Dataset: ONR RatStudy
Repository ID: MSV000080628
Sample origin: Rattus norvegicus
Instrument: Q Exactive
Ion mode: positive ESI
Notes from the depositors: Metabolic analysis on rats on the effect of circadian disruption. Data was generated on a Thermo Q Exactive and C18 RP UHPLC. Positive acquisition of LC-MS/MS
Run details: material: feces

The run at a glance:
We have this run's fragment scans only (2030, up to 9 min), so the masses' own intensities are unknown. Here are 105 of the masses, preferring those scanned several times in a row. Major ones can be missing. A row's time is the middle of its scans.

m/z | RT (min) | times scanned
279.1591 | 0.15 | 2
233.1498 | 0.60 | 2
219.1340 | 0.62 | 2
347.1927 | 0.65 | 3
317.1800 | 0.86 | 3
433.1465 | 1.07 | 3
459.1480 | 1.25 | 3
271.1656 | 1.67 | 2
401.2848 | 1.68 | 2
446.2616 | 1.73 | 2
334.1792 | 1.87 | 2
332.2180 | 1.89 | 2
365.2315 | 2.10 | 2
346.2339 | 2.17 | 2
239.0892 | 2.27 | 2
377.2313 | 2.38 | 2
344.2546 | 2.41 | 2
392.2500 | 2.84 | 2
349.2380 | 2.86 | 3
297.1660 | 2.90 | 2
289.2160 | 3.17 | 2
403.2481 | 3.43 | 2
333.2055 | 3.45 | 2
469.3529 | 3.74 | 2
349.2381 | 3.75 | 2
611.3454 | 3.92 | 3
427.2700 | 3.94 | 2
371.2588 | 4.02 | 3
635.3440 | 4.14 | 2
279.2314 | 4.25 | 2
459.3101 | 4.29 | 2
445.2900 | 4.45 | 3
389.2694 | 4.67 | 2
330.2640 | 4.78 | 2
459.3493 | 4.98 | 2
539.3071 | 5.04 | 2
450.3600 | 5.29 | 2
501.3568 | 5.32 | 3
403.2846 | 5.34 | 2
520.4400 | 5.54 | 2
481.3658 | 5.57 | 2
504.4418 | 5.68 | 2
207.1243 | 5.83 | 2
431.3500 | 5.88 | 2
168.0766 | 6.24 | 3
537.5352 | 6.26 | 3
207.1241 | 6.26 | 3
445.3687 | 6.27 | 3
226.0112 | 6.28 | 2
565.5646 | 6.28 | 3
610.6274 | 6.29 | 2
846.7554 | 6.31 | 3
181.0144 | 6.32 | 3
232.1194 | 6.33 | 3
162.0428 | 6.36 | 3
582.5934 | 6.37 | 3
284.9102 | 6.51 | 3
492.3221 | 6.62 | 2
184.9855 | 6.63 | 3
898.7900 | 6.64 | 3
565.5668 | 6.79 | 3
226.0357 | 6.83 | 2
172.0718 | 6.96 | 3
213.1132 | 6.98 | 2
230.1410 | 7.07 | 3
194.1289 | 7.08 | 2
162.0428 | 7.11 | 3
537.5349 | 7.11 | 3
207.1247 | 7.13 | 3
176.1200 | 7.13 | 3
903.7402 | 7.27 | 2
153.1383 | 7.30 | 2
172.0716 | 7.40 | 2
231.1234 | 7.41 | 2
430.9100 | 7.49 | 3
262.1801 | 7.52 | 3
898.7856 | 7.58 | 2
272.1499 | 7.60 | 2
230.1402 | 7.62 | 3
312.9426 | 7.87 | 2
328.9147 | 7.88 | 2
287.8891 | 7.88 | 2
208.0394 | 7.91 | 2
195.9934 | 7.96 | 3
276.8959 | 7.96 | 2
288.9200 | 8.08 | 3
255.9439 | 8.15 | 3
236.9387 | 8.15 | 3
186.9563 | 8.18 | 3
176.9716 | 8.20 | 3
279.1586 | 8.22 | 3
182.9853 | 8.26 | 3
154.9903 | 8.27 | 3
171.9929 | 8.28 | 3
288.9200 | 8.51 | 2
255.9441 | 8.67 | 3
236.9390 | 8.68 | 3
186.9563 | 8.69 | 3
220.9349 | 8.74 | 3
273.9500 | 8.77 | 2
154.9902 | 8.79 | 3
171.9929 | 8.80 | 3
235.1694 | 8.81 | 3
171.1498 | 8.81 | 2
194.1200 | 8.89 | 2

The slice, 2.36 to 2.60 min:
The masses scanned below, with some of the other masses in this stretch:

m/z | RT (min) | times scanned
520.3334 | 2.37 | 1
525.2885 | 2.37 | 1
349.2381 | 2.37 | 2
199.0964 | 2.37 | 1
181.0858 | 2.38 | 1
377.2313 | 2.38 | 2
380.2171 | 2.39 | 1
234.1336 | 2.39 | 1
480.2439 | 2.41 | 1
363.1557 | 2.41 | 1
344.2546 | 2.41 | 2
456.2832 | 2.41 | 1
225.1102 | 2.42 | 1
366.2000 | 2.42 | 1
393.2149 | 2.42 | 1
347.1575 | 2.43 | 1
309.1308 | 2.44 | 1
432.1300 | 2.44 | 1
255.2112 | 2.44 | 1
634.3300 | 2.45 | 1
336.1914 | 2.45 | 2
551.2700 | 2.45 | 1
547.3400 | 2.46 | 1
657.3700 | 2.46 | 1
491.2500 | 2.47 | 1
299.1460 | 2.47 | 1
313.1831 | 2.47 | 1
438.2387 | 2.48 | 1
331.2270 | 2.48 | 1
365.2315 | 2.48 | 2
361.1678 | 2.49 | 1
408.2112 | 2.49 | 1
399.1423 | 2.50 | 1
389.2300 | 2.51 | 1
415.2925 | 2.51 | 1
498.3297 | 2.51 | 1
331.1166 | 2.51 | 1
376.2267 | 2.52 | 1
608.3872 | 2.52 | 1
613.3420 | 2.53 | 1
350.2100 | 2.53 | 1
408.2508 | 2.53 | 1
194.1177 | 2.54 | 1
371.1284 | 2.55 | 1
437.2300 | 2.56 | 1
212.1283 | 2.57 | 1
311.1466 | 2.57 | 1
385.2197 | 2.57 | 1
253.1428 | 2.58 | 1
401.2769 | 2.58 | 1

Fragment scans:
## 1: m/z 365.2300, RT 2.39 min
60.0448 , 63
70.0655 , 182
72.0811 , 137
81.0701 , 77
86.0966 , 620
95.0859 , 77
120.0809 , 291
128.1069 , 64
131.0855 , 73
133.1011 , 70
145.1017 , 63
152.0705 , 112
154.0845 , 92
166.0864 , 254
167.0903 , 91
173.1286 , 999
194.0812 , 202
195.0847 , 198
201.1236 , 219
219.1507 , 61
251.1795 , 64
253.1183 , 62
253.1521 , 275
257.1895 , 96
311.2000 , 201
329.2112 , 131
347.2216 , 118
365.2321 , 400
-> Mass differences fit 3 H2O to 311.2000. Fragments with one fitting formula: 145.1017 C11H13+, 133.1011 C10H13+, 131.0855 C10H11+, 120.0809 C8H10N+, 95.0859 C7H11+, 86.0966 C5H12N+, 81.0701 C6H9+, 72.0811 C4H10N+, 70.0655 C4H8N+, 60.0448 C2H6NO+. Possible markers: 120.0809 (phenylalanine immonium), 86.0966 (leucine or isoleucine immonium), 70.0655 (proline immonium). Ranked ion formulas (unconfirmed): C16H33N2O7+, score 0.08. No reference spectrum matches.

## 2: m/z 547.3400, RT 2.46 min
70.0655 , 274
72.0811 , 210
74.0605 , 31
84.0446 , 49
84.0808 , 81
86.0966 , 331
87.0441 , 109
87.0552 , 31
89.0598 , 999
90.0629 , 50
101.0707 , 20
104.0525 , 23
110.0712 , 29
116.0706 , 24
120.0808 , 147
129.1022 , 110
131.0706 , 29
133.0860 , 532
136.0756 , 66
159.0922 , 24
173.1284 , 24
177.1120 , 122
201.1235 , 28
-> Fragments with one fitting formula: 120.0808 C8H10N+, 89.0598 C4H9O2+, 87.0441 C4H7O2+, 86.0966 C5H12N+, 84.0808 C5H10N+, 72.0811 C4H10N+, 70.0655 C4H8N+. Possible markers: 89.0598 (polyethylene glycol unit), 86.0966 (leucine or isoleucine immonium), 70.0655 (proline immonium). Formula: undetermined. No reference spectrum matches.

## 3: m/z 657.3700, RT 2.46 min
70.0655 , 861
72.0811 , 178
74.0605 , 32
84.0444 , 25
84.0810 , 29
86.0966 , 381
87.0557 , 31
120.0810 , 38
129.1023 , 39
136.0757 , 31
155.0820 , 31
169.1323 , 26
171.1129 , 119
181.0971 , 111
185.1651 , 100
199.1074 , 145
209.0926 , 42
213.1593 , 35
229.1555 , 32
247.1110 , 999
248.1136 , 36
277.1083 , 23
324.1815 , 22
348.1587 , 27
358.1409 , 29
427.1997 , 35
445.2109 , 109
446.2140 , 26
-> Fragments with one fitting formula: 86.0966 C5H12N+, 72.0811 C4H10N+, 70.0655 C4H8N+. Possible markers: 86.0966 (leucine or isoleucine immonium), 70.0655 (proline immonium). Formula: undetermined. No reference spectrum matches.

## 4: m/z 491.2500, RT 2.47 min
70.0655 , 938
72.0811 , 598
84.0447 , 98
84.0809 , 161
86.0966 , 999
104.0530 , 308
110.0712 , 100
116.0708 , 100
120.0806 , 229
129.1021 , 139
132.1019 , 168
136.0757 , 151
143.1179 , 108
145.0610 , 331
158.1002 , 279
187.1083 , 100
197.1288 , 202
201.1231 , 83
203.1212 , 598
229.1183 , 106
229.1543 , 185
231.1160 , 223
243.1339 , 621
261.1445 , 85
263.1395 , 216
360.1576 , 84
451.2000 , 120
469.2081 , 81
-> Fragments with one fitting formula: 145.0610 C5H9N2O3+, 120.0806 C8H10N+, 116.0708 C5H10NO2+, 86.0966 C5H12N+, 84.0809 C5H10N+, 84.0447 C4H6NO+, 72.0811 C4H10N+, 70.0655 C4H8N+. Possible markers: 120.0806 (phenylalanine immonium), 86.0966 (leucine or isoleucine immonium), 84.0809 (lysine or pipecolate immonium). Formula: undetermined. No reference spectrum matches.

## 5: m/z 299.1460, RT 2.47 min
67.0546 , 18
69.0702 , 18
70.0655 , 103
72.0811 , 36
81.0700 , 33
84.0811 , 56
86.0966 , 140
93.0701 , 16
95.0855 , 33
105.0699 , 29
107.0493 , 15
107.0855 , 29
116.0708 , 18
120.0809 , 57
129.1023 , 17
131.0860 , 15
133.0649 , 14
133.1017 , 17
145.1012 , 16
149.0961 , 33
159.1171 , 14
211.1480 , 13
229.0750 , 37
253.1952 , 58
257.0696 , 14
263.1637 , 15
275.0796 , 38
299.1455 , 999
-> Fragments with one fitting formula: 159.1171 C12H15+, 145.1012 C11H13+, 133.1017 C10H13+, 131.0860 C10H11+, 116.0708 C5H10NO2+, 107.0855 C8H11+, 105.0699 C8H9+, 95.0855 C7H11+, 93.0701 C7H9+, 86.0966 C5H12N+, 84.0811 C5H10N+, 81.0700 C6H9+, 72.0811 C4H10N+, 70.0655 C4H8N+, 69.0702 C5H9+, 67.0546 C5H7+. Possible markers: 86.0966 (leucine or isoleucine immonium), 84.0811 (lysine or pipecolate immonium), 70.0655 (proline immonium). Formula: undetermined. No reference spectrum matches.

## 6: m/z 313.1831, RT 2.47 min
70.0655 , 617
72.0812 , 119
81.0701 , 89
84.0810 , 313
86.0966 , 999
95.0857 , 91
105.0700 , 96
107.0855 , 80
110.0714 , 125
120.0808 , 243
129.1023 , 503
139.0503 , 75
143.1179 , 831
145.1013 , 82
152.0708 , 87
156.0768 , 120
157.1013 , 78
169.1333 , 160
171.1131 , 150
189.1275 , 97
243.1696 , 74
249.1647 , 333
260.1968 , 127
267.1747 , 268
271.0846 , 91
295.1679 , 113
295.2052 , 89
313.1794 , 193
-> Fragments with one fitting formula: 107.0855 C8H11+, 105.0700 C8H9+, 95.0857 C7H11+, 86.0966 C5H12N+, 84.0810 C5H10N+, 81.0701 C6H9+, 72.0812 C4H10N+, 70.0655 C4H8N+. Possible markers: 86.0966 (leucine or isoleucine immonium), 84.0810 (lysine or pipecolate immonium), 70.0655 (proline immonium). Formula: undetermined. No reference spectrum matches.

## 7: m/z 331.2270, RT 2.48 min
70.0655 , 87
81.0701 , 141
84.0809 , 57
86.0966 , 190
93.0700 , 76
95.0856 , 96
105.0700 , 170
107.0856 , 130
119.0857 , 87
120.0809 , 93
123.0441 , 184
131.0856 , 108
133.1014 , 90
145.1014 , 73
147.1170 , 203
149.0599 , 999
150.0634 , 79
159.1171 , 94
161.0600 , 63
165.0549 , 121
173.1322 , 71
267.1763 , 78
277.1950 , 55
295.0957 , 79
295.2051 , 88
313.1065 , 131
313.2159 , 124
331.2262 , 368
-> Mass differences fit H2O to 313.2159. Fragments with one fitting formula: 173.1322 C13H17+, 159.1171 C12H15+, 147.1170 C11H15+, 145.1014 C11H13+, 133.1014 C10H13+, 131.0856 C10H11+, 120.0809 C8H10N+, 119.0857 C9H11+, 107.0856 C8H11+, 105.0700 C8H9+, 95.0856 C7H11+, 93.0700 C7H9+, 86.0966 C5H12N+, 84.0809 C5H10N+, 81.0701 C6H9+, 70.0655 C4H8N+. Possible markers: 86.0966 (leucine or isoleucine immonium). Formula: undetermined. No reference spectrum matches.

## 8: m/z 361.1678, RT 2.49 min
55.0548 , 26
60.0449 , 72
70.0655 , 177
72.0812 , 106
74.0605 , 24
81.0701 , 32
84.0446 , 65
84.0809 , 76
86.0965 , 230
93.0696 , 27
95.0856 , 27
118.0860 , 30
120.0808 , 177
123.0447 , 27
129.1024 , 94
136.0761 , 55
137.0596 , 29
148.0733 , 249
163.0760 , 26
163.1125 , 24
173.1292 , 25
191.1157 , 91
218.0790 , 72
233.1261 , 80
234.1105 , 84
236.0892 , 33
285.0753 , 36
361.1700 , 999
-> Fragments with one fitting formula: 163.1125 C11H15O+, 123.0447 C7H7O2+, 120.0808 C8H10N+, 118.0860 C5H12NO2+, 95.0856 C7H11+, 93.0696 C7H9+, 86.0965 C5H12N+, 84.0809 C5H10N+, 84.0446 C4H6NO+, 81.0701 C6H9+, 74.0605 C3H8NO+, 72.0812 C4H10N+, 70.0655 C4H8N+, 60.0449 C2H6NO+, 55.0548 C4H7+. Possible markers: 120.0808 (phenylalanine immonium), 86.0965 (leucine or isoleucine immonium), 84.0809 (lysine or pipecolate immonium). Formula: undetermined. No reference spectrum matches.

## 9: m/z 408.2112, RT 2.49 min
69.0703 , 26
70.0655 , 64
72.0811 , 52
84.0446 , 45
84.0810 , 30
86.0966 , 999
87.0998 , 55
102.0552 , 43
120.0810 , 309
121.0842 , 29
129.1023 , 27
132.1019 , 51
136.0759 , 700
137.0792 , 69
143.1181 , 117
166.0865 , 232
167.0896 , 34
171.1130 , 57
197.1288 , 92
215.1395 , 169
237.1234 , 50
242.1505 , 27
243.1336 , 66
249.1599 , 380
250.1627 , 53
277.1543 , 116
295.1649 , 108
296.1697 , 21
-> Ion C20H30N3O6+, likely [M+H]+ of C20H29N3O6; structure open. (p = 0.97).
Annotated peaks:
295.1649 = C15H23N2O4+
277.1543 = C15H21N2O3+
249.1599 = C14H21N2O2+
243.1336 = C11H19N2O4+
237.1234 = C12H17N2O3+
215.1395 = C10H19N2O3+
197.1288 = C10H17N2O2+
171.1130 = C8H15N2O2+
166.0865 = C9H12NO2+
143.1181 = C7H15N2O+
136.0759 = C8H10NO+
132.1019 = C6H14NO2+
120.0810 = C8H10N+
102.0552 = C4H8NO2+
86.0966 = C5H12N+
84.0446 = C4H6NO+
72.0811 = C4H10N+
70.0655 = C4H8N+
Structure candidates for C20H29N3O6 [M+H]+, most likely first:
Glu-Leu-Phe, CC(C)CC(NC(=O)C(N)CCC(=O)O)C(=O)NC(Cc1ccccc1)C(=O)O 0.08
Glu-Ile-Phe, CCC(C)C(NC(=O)C(N)CCC(=O)O)C(=O)NC(Cc1ccccc1)C(=O)O 0.03
something else 0.89

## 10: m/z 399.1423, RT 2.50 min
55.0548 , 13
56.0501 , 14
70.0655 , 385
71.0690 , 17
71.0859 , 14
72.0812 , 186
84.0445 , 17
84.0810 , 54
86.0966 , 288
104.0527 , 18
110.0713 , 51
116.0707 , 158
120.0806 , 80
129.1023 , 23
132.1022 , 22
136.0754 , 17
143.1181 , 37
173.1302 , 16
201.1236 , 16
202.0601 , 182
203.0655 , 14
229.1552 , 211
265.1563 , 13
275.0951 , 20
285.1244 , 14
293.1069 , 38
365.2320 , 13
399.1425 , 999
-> Fragments with one fitting formula: 120.0806 C8H10N+, 116.0707 C5H10NO2+, 86.0966 C5H12N+, 84.0810 C5H10N+, 72.0812 C4H10N+, 70.0655 C4H8N+. Possible markers: 120.0806 (phenylalanine immonium), 86.0966 (leucine or isoleucine immonium), 70.0655 (proline immonium). Formula: undetermined. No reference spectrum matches.

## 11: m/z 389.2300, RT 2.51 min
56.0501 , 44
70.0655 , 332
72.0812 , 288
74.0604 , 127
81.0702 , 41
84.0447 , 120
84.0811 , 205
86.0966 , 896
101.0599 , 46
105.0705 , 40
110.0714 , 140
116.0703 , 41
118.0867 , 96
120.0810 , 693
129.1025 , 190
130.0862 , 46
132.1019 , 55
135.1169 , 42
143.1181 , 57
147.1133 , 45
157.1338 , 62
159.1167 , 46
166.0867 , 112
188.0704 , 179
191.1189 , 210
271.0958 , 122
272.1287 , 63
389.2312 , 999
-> Fragments with one fitting formula: 159.1167 C12H15+, 120.0810 C8H10N+, 118.0867 C5H12NO2+, 86.0966 C5H12N+, 84.0811 C5H10N+, 84.0447 C4H6NO+, 74.0604 C3H8NO+, 72.0812 C4H10N+, 70.0655 C4H8N+. Possible markers: 120.0810 (phenylalanine immonium), 86.0966 (leucine or isoleucine immonium), 84.0811 (lysine or pipecolate immonium). Formula: undetermined. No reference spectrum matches.

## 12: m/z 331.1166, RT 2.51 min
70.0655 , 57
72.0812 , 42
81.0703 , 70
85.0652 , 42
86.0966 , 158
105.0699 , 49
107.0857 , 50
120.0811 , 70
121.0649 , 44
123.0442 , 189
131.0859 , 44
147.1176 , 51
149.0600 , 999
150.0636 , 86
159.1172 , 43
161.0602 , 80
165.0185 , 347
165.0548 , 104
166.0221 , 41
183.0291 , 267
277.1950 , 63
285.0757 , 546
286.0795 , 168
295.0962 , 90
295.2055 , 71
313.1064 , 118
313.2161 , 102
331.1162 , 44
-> Mass differences fit H2O to 313.1064, C2H6O to 285.0757. Fragments with one fitting formula: 147.1176 C11H15+, 120.0811 C8H10N+, 86.0966 C5H12N+, 81.0703 C6H9+, 70.0655 C4H8N+. Possible markers: 86.0966 (leucine or isoleucine immonium). Formula: undetermined. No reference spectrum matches.

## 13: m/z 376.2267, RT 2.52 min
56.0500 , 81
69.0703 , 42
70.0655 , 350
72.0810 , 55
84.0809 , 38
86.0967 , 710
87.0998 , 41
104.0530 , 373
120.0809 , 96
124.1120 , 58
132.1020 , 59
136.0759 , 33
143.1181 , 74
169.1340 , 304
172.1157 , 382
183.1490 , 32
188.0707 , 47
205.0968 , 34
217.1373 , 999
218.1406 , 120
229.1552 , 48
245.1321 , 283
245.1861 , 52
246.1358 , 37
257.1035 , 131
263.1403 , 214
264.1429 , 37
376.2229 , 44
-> Ion formula probably C17H34N3O4S+. A better scan would help confirm this. (p = 0.71).
Annotated peaks:
376.2229 = C17H34N3O4S+ (precursor)
245.1861 = C12H25N2O3+
245.1321 = C11H21N2O2S+
229.1552 = C11H21N2O3+
217.1373 = C10H21N2OS+
188.0707 = C11H10NO2+
172.1157 = C9H18NS+
169.1340 = C9H17N2O+
143.1181 = C7H15N2O+
132.1020 = C6H14NO2+
124.1120 = C8H14N+
120.0809 = C8H10N+
104.0530 = C4H10NS+
86.0967 = C5H12N+
72.0810 = C4H10N+
70.0655 = C4H8N+
69.0703 = C5H9+
56.0500 = C3H6N+

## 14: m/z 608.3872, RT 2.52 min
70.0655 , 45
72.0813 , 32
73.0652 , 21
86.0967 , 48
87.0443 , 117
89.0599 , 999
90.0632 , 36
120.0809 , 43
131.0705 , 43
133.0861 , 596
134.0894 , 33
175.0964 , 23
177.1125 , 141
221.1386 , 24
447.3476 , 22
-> Formula C26H54O14, ion [M+NH4]+. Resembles HO-PEG13-OH (OCCOCCOCCOCCOCCOCCOCCOCCOCCOCCOCCOCCOCCO) but not peak for peak; possibly an isomer.
Annotated peaks:
221.1386 = C10H21O5+
177.1125 = C8H17O4+
133.0861 = C6H13O3+
89.0599 = C4H9O2+
87.0443 = C4H7O2+
73.0652 = C4H9O+

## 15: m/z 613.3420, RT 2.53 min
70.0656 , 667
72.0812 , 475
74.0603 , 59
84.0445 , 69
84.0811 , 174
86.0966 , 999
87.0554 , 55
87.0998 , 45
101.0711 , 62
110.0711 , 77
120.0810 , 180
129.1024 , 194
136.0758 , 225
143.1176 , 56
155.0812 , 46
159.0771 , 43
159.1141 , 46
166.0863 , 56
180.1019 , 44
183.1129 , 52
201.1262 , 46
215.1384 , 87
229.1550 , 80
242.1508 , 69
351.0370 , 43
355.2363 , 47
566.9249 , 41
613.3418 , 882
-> Appears at about the same time as scan 14, and together they fit one molecule, C26H54O14, as [M+NH4]+ there and [M+Na]+ here. Going by this scan only: Fragments with one fitting formula: 120.0810 C8H10N+, 110.0711 C5H8N3+, 101.0711 C4H9N2O+, 87.0554 C3H7N2O+, 86.0966 C5H12N+, 84.0811 C5H10N+, 84.0445 C4H6NO+, 74.0603 C3H8NO+, 72.0812 C4H10N+, 70.0656 C4H8N+. Possible markers: 120.0810 (phenylalanine immonium), 86.0966 (leucine or isoleucine immonium), 84.0811 (lysine or pipecolate immonium). Formula: undetermined. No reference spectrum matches.

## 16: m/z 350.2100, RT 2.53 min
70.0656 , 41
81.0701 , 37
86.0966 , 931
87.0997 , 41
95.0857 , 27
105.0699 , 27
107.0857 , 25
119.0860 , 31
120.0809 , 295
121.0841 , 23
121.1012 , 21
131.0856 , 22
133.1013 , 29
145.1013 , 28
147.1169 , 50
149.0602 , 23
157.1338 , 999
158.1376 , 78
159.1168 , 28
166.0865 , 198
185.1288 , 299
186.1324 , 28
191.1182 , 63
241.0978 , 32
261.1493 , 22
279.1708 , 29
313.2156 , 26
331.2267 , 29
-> Ion C18H28N3O4+, likely [M+H]+ of C18H27N3O4; structure open. (p = 0.98).
Annotated peaks:
191.1182 = C11H15N2O+
185.1288 = C9H17N2O2+
166.0865 = C9H12NO2+
157.1338 = C8H17N2O+
147.1169 = C11H15+
120.0809 = C8H10N+
86.0966 = C5H12N+
70.0656 = C4H8N+
Structure candidates for C18H27N3O4 [M+H]+, most likely first:
Ala-Ile-Phe, CCC(C)C(NC(=O)C(C)N)C(=O)NC(Cc1ccccc1)C(=O)O 0.08
Leu-Ala-Phe, CC(C)CC(N)C(=O)NC(C)C(=O)NC(Cc1ccccc1)C(=O)O 0.05
something else 0.87

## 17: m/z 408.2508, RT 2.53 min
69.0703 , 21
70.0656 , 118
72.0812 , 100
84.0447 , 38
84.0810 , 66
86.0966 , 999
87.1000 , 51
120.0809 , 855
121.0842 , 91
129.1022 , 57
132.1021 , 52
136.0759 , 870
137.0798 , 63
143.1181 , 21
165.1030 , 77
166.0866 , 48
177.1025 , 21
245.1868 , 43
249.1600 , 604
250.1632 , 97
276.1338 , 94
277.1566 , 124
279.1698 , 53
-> [M+H]+ of C21H33N3O5; a weak lead is Tyr-Leu-Ile, CCC(C)C(NC(=O)C(CC(C)C)NC(=O)C(N)Cc1ccc(O)cc1)C(=O)O or something close to it. (p = 0.52).
Annotated peaks:
279.1698 = C15H23N2O3+
277.1566 = C15H21N2O3+
276.1338 = C14H18N3O3+
249.1600 = C14H21N2O2+
245.1868 = C12H25N2O3+
166.0866 = C9H12NO2+
165.1030 = C9H13N2O+
136.0759 = C8H10NO+
132.1021 = C6H14NO2+
129.1022 = C6H13N2O+
120.0809 = C8H10N+
86.0966 = C5H12N+
84.0810 = C5H10N+
72.0812 = C4H10N+
70.0656 = C4H8N+

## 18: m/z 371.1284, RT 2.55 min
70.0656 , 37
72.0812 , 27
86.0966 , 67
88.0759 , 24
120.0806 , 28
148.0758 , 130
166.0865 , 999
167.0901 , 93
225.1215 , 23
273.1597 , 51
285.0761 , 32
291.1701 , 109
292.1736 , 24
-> Fragments with one fitting formula: 86.0966 C5H12N+. Ranked ion formulas (unconfirmed): C16H23N2O6S+, score 0.08. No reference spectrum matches.

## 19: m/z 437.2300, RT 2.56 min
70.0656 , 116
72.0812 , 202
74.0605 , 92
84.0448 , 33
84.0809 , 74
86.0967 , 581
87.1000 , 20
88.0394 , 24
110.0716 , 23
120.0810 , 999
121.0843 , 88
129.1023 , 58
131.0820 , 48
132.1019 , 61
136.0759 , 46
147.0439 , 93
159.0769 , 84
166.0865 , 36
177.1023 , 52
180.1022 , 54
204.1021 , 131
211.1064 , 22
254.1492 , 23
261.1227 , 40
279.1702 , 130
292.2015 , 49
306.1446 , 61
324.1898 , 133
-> Fragments with one fitting formula: 120.0810 C8H10N+, 86.0967 C5H12N+, 84.0809 C5H10N+, 74.0605 C3H8NO+, 72.0812 C4H10N+, 70.0656 C4H8N+. Possible markers: 120.0810 (phenylalanine immonium), 86.0967 (leucine or isoleucine immonium). Formula: undetermined. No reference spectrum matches.

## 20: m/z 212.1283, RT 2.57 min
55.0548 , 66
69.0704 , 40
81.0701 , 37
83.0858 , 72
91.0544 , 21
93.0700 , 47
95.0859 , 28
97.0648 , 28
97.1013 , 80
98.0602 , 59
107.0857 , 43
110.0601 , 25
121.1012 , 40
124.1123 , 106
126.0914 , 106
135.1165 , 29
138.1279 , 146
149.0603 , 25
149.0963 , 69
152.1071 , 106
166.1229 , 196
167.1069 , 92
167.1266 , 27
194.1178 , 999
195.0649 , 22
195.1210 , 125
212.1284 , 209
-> Ion C11H18NO3+, likely [M+H]+ of C11H17NO3; structure open. (p = 0.84).
Annotated peaks:
212.1284 = C11H18NO3+ (precursor)
194.1178 = C11H16NO2+ (H2O lost)
167.1069 = C10H15O2+ (CH3NO lost)
166.1229 = C10H16NO+ (CH2O2 lost)
152.1071 = C9H14NO+ (C2H4O2 lost)
149.0963 = C10H13O+ (CH5NO2 lost)
138.1279 = C9H16N+ (C2H2O3 lost)
126.0914 = C7H12NO+ (C4H6O2 lost)
124.1123 = C8H14N+ (C3H4O3 lost)
107.0857 = C8H11+
98.0602 = C5H8NO+
97.1013 = C7H13+
93.0700 = C7H9+
83.0858 = C6H11+
55.0548 = C4H7+

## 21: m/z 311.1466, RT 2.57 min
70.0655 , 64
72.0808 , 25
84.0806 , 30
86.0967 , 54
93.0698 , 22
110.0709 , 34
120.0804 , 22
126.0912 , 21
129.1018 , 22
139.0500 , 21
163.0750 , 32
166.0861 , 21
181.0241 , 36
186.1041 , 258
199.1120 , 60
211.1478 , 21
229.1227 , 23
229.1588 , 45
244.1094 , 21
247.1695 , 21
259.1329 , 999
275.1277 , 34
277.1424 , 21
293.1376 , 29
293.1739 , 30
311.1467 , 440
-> Fragments with one fitting formula: 86.0967 C5H12N+, 70.0655 C4H8N+. Formula: undetermined. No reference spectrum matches.

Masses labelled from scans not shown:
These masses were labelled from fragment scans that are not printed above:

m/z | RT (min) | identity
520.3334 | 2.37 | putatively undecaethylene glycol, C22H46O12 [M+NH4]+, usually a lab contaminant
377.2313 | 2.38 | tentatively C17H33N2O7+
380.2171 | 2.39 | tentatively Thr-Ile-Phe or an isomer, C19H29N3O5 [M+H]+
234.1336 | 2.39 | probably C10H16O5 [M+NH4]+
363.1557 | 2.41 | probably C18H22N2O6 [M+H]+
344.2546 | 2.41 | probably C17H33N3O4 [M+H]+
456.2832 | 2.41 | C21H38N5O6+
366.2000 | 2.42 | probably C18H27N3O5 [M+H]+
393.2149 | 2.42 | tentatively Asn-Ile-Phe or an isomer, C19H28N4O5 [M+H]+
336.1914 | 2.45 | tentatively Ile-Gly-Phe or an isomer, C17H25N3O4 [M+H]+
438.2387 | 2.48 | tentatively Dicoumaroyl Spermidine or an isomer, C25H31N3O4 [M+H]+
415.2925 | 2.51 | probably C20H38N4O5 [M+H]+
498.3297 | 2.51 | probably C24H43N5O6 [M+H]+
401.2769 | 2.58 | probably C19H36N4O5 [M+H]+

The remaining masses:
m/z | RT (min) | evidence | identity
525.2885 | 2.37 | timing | probably [M+Na]+ of the molecule that gives 520.3334 (putatively undecaethylene glycol), usually a lab contaminant
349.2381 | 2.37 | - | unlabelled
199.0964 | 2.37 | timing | probably [M+H-H2O]+ of the molecule that gives 234.1336 (C10H16O5)
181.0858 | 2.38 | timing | probably [M+H-2H2O]+ of the molecule that gives 234.1336 (C10H16O5)
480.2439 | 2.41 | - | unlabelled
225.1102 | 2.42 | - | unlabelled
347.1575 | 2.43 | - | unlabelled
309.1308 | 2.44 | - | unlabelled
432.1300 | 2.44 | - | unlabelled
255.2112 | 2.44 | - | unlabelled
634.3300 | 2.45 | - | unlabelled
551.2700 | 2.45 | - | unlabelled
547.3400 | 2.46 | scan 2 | unlabelled
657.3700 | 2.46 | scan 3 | unlabelled
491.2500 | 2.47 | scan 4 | unlabelled
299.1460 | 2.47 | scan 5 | unlabelled
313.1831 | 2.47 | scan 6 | unlabelled
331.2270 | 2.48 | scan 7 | unlabelled
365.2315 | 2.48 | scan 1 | unlabelled
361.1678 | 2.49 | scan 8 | unlabelled
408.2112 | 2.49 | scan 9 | probably C20H29N3O6 [M+H]+
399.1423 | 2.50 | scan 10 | unlabelled
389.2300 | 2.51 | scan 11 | unlabelled
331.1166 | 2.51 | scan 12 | unlabelled
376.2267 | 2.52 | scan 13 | tentatively C17H34N3O4S+
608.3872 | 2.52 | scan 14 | tentatively HO-PEG13-OH or an isomer, C26H54O14 [M+NH4]+, usually a lab contaminant
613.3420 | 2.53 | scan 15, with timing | probably [M+Na]+ of the molecule that gives 608.3872 (tentatively HO-PEG13-OH or an isomer), usually a lab contaminant
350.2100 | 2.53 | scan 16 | probably C18H27N3O4 [M+H]+
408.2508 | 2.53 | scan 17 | tentatively Tyr-Leu-Ile or an isomer, C21H33N3O5 [M+H]+
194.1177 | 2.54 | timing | probably [M+H-H2O]+ of the molecule that gives 212.1283 (C11H17NO3)
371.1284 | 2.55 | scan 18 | unlabelled
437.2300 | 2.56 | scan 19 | unlabelled
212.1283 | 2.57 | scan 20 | probably C11H17NO3 [M+H]+
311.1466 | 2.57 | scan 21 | unlabelled
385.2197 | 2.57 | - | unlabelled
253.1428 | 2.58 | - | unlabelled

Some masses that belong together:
- At 2.37 min, 2 masses probably come from one molecule, putatively undecaethylene glycol (C22H46O12), usually a lab contaminant: 520.3334 [M+NH4]+ and 525.2885 [M+Na]+.
- At 2.39 min, 3 masses probably come from one molecule, C10H16O5: 234.1336 [M+NH4]+, 199.0964 [M+H-H2O]+ and 181.0858 [M+H-2H2O]+.
- At 2.52 min, 2 masses probably come from one molecule, tentatively HO-PEG13-OH or an isomer (C26H54O14), usually a lab contaminant: 608.3872 [M+NH4]+ and 613.3420 [M+Na]+.
- At 2.57 min, 2 masses probably come from one molecule, C11H17NO3: 212.1283 [M+H]+ and 194.1177 [M+H-H2O]+.